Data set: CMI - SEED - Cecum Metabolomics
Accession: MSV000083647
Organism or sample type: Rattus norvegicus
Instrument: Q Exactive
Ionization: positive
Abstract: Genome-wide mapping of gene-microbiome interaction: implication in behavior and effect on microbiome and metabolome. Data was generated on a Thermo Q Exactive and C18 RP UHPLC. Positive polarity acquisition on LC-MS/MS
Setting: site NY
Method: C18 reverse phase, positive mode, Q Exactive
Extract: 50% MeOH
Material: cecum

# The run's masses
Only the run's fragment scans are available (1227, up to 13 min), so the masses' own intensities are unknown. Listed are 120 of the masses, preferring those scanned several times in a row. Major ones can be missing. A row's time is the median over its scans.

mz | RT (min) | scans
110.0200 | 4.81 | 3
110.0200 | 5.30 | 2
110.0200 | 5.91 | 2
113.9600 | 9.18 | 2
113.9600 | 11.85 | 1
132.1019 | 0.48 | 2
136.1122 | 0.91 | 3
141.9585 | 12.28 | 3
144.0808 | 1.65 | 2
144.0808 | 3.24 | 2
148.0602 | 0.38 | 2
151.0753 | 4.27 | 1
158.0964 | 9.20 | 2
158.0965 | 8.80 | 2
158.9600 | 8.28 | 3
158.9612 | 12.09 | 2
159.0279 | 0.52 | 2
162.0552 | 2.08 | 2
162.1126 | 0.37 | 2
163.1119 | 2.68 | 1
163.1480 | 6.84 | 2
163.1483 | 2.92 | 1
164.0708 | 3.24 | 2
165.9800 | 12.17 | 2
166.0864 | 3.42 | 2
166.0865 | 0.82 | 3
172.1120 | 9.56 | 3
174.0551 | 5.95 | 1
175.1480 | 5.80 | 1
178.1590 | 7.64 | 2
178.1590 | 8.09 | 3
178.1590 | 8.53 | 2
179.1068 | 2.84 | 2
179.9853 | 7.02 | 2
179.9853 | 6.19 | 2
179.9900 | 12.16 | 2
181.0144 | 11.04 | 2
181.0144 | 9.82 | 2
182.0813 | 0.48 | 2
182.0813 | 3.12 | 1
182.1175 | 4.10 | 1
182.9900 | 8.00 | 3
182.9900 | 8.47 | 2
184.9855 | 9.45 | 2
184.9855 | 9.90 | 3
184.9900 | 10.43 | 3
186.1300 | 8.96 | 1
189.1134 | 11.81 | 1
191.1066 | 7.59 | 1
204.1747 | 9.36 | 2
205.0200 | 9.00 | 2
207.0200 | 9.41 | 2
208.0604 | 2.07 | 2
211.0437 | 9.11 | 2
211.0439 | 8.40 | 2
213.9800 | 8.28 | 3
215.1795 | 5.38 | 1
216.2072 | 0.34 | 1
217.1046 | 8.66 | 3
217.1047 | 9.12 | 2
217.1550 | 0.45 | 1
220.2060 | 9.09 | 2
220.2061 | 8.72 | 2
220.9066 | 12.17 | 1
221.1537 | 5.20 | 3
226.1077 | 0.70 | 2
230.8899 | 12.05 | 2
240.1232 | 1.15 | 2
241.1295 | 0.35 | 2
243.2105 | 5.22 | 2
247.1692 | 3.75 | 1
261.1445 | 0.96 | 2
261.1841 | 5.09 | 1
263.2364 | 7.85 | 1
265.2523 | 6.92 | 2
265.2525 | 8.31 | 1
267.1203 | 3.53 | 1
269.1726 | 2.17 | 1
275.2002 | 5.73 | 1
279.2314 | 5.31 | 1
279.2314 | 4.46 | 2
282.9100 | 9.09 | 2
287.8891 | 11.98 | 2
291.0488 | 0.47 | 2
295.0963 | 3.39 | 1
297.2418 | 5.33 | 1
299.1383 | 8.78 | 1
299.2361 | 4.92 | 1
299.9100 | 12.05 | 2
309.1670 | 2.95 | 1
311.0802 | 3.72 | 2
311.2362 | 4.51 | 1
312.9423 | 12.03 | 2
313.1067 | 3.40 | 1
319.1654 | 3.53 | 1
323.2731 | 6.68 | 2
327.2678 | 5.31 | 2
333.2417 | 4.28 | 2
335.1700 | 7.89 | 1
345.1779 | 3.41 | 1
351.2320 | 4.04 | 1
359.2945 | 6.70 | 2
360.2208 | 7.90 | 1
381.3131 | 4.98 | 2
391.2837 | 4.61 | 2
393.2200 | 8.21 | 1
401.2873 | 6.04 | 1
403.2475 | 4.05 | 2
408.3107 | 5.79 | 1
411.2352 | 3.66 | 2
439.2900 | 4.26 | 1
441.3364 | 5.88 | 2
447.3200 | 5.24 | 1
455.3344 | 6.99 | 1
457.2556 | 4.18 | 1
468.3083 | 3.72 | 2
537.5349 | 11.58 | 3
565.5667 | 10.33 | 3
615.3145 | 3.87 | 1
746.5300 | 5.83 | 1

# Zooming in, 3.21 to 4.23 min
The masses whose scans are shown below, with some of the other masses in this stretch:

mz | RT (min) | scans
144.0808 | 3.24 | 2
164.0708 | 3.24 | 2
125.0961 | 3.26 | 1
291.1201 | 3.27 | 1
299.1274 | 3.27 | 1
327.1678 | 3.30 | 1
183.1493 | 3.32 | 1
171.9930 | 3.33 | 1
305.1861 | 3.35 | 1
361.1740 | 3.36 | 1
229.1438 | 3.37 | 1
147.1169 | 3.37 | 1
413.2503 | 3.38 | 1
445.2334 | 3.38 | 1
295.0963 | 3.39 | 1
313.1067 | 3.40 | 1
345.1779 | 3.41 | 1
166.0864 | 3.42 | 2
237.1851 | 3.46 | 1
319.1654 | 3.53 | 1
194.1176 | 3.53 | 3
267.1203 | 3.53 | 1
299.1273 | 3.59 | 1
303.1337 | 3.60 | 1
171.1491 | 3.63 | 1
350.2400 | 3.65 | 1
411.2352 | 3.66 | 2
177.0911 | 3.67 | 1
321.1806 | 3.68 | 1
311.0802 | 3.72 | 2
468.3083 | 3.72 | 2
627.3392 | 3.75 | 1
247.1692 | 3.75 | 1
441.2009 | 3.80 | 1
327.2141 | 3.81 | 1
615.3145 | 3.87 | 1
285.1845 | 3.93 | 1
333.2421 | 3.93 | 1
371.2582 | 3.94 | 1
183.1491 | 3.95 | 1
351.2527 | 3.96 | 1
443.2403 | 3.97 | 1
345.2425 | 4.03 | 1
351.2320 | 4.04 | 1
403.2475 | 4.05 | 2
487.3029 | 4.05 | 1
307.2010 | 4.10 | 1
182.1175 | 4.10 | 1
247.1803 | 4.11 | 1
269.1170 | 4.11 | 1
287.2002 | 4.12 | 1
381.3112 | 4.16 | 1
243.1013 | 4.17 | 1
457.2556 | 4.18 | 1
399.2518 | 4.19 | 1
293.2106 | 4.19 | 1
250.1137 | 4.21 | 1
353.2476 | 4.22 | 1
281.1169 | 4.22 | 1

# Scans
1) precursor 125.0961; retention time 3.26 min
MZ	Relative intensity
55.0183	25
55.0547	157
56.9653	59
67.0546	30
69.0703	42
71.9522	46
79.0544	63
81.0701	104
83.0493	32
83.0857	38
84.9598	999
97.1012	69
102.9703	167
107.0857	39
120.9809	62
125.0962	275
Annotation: Likely formula C8H12O ([M+H]+, ion C8H13O+). Some main peaks are unassigned, so the spectrum may be mixed.

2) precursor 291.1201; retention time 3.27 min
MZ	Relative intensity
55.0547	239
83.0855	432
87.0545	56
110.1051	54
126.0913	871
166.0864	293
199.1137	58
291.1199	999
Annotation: Best ion formula, uncertain: C14H20NaO5+. A better scan would help confirm this.

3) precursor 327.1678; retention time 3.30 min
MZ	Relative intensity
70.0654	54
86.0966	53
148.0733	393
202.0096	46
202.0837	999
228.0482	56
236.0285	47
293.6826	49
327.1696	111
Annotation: Best ion formula, uncertain: C17H24N2NaO3+. A better scan would help confirm this.
Peaks:
- 70.0654 = C4H8N+
- 86.0966 = C5H12N+
- 148.0733 = C7H11NNaO+ (C10H13NO2 lost)
- 202.0837 = C10H13NNaO2+ (C7H11NO lost)
- 327.1696 = precursor

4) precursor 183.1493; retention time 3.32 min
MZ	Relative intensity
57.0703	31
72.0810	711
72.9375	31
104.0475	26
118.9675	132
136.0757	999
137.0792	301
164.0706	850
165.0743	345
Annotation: Composition C10H19N2O+; not identified further. Some main peaks are unassigned, so the spectrum may be mixed.

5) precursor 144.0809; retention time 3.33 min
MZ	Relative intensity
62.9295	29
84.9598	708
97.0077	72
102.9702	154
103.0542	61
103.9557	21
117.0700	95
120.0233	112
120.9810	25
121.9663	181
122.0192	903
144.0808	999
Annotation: Composition C10H10N+; not identified further. May be an in-source fragment. Some main peaks are unassigned, so the spectrum may be mixed.

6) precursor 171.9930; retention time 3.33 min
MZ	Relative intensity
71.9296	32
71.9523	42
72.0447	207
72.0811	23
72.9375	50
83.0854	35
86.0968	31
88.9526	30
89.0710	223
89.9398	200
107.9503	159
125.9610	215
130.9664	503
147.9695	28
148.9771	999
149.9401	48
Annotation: Reads as inorganic or metal-containing ion.

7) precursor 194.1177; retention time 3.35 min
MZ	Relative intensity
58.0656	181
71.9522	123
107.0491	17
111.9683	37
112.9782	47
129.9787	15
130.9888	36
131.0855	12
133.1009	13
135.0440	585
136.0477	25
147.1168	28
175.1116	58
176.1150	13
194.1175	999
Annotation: Likely formula C11H16NO2 ([M]+, ion C11H16NO2+).
Peaks:
- 58.0656 = C3H8N+ (C8H8O2 lost)
- 135.0440 = C8H7O2+ (C3H9N lost)
- 194.1175 = precursor
Candidates for C11H16NO2 [M]+, with the chance of each:
- (4-carboxyphenyl)methyl-trimethylazanium, C[N+](C)(C)Cc1ccc(C(=O)O)cc1: 48%
- (3-carboxyphenyl)methyl-trimethylazanium, C[N+](C)(C)Cc1cccc(C(=O)O)c1: 3%
- something else: 49%

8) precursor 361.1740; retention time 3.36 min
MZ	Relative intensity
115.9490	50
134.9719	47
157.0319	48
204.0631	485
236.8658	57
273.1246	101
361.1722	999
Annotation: Best ion formula, uncertain: C17H26N2NaO5+. A better scan would help confirm this.
Peaks:
- 204.0631 = C9H11NNaO3+ (C8H15NO2 lost)
- 273.1246 = C15H17N2O3+
- 361.1722 = precursor

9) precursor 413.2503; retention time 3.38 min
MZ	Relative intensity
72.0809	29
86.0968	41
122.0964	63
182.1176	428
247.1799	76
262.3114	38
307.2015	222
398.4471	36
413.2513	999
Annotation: Fragments with one fitting formula: 122.0964 C8H12N+, 86.0968 C5H12N+, 72.0809 C4H10N+.

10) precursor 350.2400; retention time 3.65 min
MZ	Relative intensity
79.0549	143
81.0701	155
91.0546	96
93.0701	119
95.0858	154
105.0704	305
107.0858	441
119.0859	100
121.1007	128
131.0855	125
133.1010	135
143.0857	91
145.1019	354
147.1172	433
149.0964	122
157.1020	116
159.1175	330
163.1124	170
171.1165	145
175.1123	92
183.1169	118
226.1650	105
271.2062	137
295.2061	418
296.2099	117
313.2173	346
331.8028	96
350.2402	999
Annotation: Fragments with one fitting formula: 149.0964 C10H13O+, 147.1172 C11H15+, 145.1019 C11H13+, 143.0857 C11H11+, 133.1010 C10H13+, 131.0855 C10H11+, 121.1007 C9H13+, 119.0859 C9H11+, 107.0858 C8H11+, 105.0704 C8H9+, 95.0858 C7H11+, 93.0701 C7H9+, 91.0546 C7H7+, 81.0701 C6H9+, 79.0549 C6H7+.

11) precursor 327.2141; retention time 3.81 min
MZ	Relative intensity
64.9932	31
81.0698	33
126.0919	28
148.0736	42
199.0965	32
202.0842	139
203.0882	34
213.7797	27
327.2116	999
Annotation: Fragments with one fitting formula: 126.0919 C7H12NO+, 81.0698 C6H9+.

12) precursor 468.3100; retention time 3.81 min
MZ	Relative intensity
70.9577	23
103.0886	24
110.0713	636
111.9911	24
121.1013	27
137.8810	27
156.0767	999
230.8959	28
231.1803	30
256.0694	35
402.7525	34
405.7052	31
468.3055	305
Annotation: Fragments with one fitting formula: 156.0767 C6H10N3O2+, 110.0713 C5H8N3+.

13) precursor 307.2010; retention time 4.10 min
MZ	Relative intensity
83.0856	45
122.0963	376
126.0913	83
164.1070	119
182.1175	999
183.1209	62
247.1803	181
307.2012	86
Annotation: Best ion formula, uncertain: C17H27N2O3+.
Peaks:
- 83.0856 = C6H11+
- 122.0963 = C8H12N+ (C9H15NO3 lost)
- 126.0913 = C7H12NO+ (C10H15NO2 lost)
- 164.1070 = C10H14NO+ (C7H13NO2 lost)
- 182.1175 = C10H16NO2+ (C7H11NO lost)
- 247.1803 = C15H23N2O+ (C2H4O2 lost)
- 307.2012 = precursor

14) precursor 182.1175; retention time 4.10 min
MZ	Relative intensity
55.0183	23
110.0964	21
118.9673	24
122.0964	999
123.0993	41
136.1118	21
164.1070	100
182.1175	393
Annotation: Composition C10H16NO2+; not identified further.
Peaks:
- 122.0964 = C8H12N+ (C2H4O2 lost)
- 164.1070 = C10H14NO+ (H2O lost)
- 182.1175 = precursor

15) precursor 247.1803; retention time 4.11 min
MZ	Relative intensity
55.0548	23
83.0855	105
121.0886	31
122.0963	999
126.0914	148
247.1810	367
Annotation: Composition C15H23N2O+; not identified further.
Peaks:
- 83.0855 = C6H11+ (C9H12N2O lost)
- 122.0963 = C8H12N+ (C7H11NO lost)
- 126.0914 = C7H12NO+ (C8H11N lost)
- 247.1810 = precursor

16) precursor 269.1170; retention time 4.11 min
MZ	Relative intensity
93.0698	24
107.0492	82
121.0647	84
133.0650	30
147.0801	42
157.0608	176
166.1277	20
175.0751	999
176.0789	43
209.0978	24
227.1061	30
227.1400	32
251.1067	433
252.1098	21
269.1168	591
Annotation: Composition C17H17O3+; not identified further.
Peaks:
- 107.0492 = C7H7O+ (C10H10O2 lost)
- 121.0647 = C8H9O+ (C9H8O2 lost)
- 147.0801 = C10H11O+ (C7H6O2 lost)
- 175.0751 = C11H11O2+ (C6H6O lost)
- 251.1067 = C17H15O2+ (H2O lost)
- 269.1168 = precursor

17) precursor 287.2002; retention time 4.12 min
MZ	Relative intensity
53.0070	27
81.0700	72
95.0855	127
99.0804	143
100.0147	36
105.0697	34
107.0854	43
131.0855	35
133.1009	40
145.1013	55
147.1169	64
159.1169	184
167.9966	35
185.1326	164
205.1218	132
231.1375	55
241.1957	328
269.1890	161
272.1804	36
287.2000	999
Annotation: Composition C19H27O2+; not identified further.
Peaks:
- 81.0700 = C6H9+
- 95.0855 = C7H11+ (C12H16O2 lost)
- 99.0804 = C6H11O+ (C13H16O lost)
- 105.0697 = C8H9+ (C11H18O2 lost)
- 107.0854 = C8H11+ (C11H16O2 lost)
- 131.0855 = C10H11+ (C9H16O2 lost)
- 133.1009 = C10H13+ (C9H14O2 lost)
- 145.1013 = C11H13+ (C8H14O2 lost)
- 147.1169 = C11H15+ (C8H12O2 lost)
- 159.1169 = C12H15+ (C7H12O2 lost)
- 185.1326 = C14H17+ (C5H10O2 lost)
- 205.1218 = C13H17O2+ (C6H10 lost)
- 231.1375 = C15H19O2+ (C4H8 lost)
- 241.1957 = C18H25+ (CH2O2 lost)
- 269.1890 = C19H25O+ (H2O lost)
- 287.2000 = precursor

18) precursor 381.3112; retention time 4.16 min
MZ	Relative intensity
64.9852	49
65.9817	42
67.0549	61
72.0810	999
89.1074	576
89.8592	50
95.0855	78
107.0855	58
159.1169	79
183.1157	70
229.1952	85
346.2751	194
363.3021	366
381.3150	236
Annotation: Likely formula C22H40N2O3 ([M+H]+, ion C22H41N2O3+).
Peaks:
- 67.0549 = C5H7+
- 72.0810 = C4H10N+
- 89.1074 = C4H13N2+
- 95.0855 = C7H11+
- 107.0855 = C8H11+
- 159.1169 = C12H15+
- 346.2751 = C22H36NO2+ (H2O + NH3 lost)
- 363.3021 = C22H39N2O2+ (H2O lost)
- 381.3150 = precursor
Candidates for C22H40N2O3 [M+H]+, with the chance of each:
- CCCCCC(O)C=CC1CCC(=O)C1CCCCC(=O)NCCCCN (in silico): 11%
- something else: 89%

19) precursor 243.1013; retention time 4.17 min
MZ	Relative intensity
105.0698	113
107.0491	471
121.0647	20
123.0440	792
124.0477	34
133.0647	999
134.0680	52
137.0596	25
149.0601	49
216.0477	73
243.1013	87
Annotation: Neutral formula C15H14O3 ([M+H]+); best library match Equol, SMILES Oc1ccc(C2COc3cc(O)ccc3C2)cc1. (Phenylpropanoids and polyketides > Isoflavonoids).
Peaks:
- 105.0698 = C8H9+ (C7H6O3 lost)
- 107.0491 = C7H7O+ hydroxybenzyl
- 121.0647 = C8H9O+ (C7H6O2 lost)
- 123.0440 = C7H7O2+ (C8H8O lost)
- 133.0647 = C9H9O+ (C6H6O2 lost)
- 137.0596 = C8H9O2+ (C7H6O lost)
- 149.0601 = C9H9O2+ (piece *C1COc2cc(O)ccc2C1)
- 243.1013 = precursor

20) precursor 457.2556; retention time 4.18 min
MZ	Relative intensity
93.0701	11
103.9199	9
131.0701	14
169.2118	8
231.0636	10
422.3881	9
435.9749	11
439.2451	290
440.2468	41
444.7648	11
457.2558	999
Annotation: Composition C25H38NaO6+; not identified further.
Peaks:
- 131.0701 = C6H11O3+
- 439.2451 = C25H36NaO5+ (H2O lost)
- 457.2558 = precursor

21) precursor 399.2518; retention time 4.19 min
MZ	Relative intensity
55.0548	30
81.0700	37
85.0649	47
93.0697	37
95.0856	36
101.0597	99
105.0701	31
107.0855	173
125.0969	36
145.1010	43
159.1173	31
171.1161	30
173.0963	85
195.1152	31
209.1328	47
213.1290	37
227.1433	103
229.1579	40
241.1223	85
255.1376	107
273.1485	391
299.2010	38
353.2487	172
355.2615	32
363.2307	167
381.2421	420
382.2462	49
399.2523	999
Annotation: Composition C25H35O4+; not identified further.
Peaks:
- 55.0548 = C4H7+
- 81.0700 = C6H9+
- 85.0649 = C5H9O+
- 93.0697 = C7H9+
- 95.0856 = C7H11+
- 101.0597 = C5H9O2+
- 105.0701 = C8H9+
- 107.0855 = C8H11+
- 125.0969 = C8H13O+
- 145.1010 = C11H13+
- 159.1173 = C12H15+
- 171.1161 = C13H15+
- 173.0963 = C12H13O+
- 209.1328 = C16H17+ (C9H18O4 lost)
- 227.1433 = C16H19O+ (C9H16O3 lost)
- 229.1579 = C16H21O+ (C9H14O3 lost)
- 241.1223 = C16H17O2+ (C9H18O2 lost)
- 255.1376 = C17H19O2+ (C8H16O2 lost)
- 273.1485 = C17H21O3+ (C8H14O lost)
- 299.2010 = C20H27O2+ (C5H8O2 lost)
- 353.2487 = C24H33O2+ (CH2O2 lost)
- 355.2615 = C24H35O2+ (CO2 lost)
- 363.2307 = C25H31O2+ (2 H2O lost)
- 381.2421 = C25H33O3+ (H2O lost)
- 399.2523 = precursor

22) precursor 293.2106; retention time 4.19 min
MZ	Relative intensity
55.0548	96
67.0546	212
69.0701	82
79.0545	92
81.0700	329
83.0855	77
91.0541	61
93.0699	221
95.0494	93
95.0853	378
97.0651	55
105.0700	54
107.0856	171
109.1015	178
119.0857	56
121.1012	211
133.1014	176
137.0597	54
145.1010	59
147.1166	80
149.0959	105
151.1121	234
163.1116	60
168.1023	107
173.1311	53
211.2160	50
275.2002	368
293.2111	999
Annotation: Composition C18H29O3+; not identified further. Likely class: Fatty Acyls.
Peaks:
- 55.0548 = C4H7+
- 67.0546 = C5H7+
- 69.0701 = C5H9+
- 79.0545 = C6H7+
- 81.0700 = C6H9+
- 83.0855 = C6H11+
- 91.0541 = C7H7+
- 93.0699 = C7H9+
- 95.0494 = C6H7O+ (C12H22O2 lost)
- 95.0853 = C7H11+ (C11H18O3 lost)
- 97.0651 = C6H9O+ (C12H20O2 lost)
- 105.0700 = C8H9+ (C10H20O3 lost)
- 107.0856 = C8H11+ (C10H18O3 lost)
- 109.1015 = C8H13+ (C10H16O3 lost)
- 119.0857 = C9H11+ (C9H18O3 lost)
- 121.1012 = C9H13+ (C9H16O3 lost)
- 133.1014 = C10H13+ (C8H16O3 lost)
- 137.0597 = C8H9O2+ (C10H20O lost)
- 145.1010 = C11H13+ (C7H16O3 lost)
- 147.1166 = C11H15+ (C7H14O3 lost)
- 149.0959 = C10H13O+ (C8H16O2 lost)
- 151.1121 = C10H15O+ (C8H14O2 lost)
- 163.1116 = C11H15O+ (C7H14O2 lost)
- 275.2002 = C18H27O2+ (H2O lost)
- 293.2111 = precursor

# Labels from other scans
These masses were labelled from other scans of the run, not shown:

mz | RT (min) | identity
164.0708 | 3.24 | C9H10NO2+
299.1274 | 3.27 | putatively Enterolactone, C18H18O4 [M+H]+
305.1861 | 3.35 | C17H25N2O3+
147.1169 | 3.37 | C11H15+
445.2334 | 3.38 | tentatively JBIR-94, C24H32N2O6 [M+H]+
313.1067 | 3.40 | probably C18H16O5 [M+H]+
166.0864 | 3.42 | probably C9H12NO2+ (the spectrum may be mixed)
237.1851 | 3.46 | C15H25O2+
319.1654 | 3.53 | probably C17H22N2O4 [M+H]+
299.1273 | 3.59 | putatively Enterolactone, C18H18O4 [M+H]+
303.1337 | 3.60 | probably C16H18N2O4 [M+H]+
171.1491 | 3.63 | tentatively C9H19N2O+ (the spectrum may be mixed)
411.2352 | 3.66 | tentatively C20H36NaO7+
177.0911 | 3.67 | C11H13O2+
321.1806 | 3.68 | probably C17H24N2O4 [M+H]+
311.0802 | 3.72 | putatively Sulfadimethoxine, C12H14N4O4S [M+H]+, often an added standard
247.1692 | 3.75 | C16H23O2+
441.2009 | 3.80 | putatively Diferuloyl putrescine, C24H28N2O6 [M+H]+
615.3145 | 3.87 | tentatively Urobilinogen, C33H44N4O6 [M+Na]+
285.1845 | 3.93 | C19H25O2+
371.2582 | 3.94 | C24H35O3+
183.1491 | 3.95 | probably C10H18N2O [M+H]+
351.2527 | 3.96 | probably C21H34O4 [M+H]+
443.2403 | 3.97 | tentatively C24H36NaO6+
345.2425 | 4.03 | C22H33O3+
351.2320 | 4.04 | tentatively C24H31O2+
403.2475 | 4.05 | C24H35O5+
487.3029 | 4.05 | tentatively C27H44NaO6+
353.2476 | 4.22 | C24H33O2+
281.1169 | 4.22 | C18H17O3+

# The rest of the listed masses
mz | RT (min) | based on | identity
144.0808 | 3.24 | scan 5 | probably C10H10N+ (the spectrum may be mixed)
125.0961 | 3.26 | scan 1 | probably C8H12O [M+H]+ (the spectrum may be mixed)
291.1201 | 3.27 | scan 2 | tentatively C14H20NaO5+
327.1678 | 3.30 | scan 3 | tentatively C17H24N2NaO3+
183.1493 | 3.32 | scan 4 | probably C10H19N2O+ (the spectrum may be mixed)
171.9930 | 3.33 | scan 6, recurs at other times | probably an inorganic or metal-containing ion (perhaps background, or a peak's tail)
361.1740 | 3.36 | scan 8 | tentatively C17H26N2NaO5+
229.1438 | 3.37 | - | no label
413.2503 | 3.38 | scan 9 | no label
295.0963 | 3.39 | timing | probably [M+H-H2O]+ of the molecule that gives 313.1067 (C18H16O5)
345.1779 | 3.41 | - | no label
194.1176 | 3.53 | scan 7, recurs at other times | probably C11H16NO2 [M]+ (perhaps background, or a peak's tail)
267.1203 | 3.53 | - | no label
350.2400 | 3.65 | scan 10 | no label
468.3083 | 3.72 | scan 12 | no label
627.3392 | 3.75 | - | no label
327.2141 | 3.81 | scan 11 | no label
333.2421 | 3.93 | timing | probably [M+H-H2O]+ of the molecule that gives 351.2527 (C21H34O4)
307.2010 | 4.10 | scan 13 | tentatively C17H27N2O3+
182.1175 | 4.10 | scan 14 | C10H16NO2+
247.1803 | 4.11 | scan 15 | C15H23N2O+
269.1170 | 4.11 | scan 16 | C17H17O3+
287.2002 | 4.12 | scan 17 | C19H27O2+
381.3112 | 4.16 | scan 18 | probably C22H40N2O3 [M+H]+
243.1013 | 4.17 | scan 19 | putatively Equol, C15H14O3 [M+H]+
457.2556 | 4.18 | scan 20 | C25H38NaO6+
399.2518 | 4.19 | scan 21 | C25H35O4+
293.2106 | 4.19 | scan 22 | C18H29O3+
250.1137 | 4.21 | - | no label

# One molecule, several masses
- At 3.40 min, 2 masses probably come from one molecule, C18H16O5: 313.1067 [M+H]+ and 295.0963 [M+H-H2O]+.
- At 3.96 min, 2 masses probably come from one molecule, C21H34O4: 351.2527 [M+H]+ and 333.2421 [M+H-H2O]+.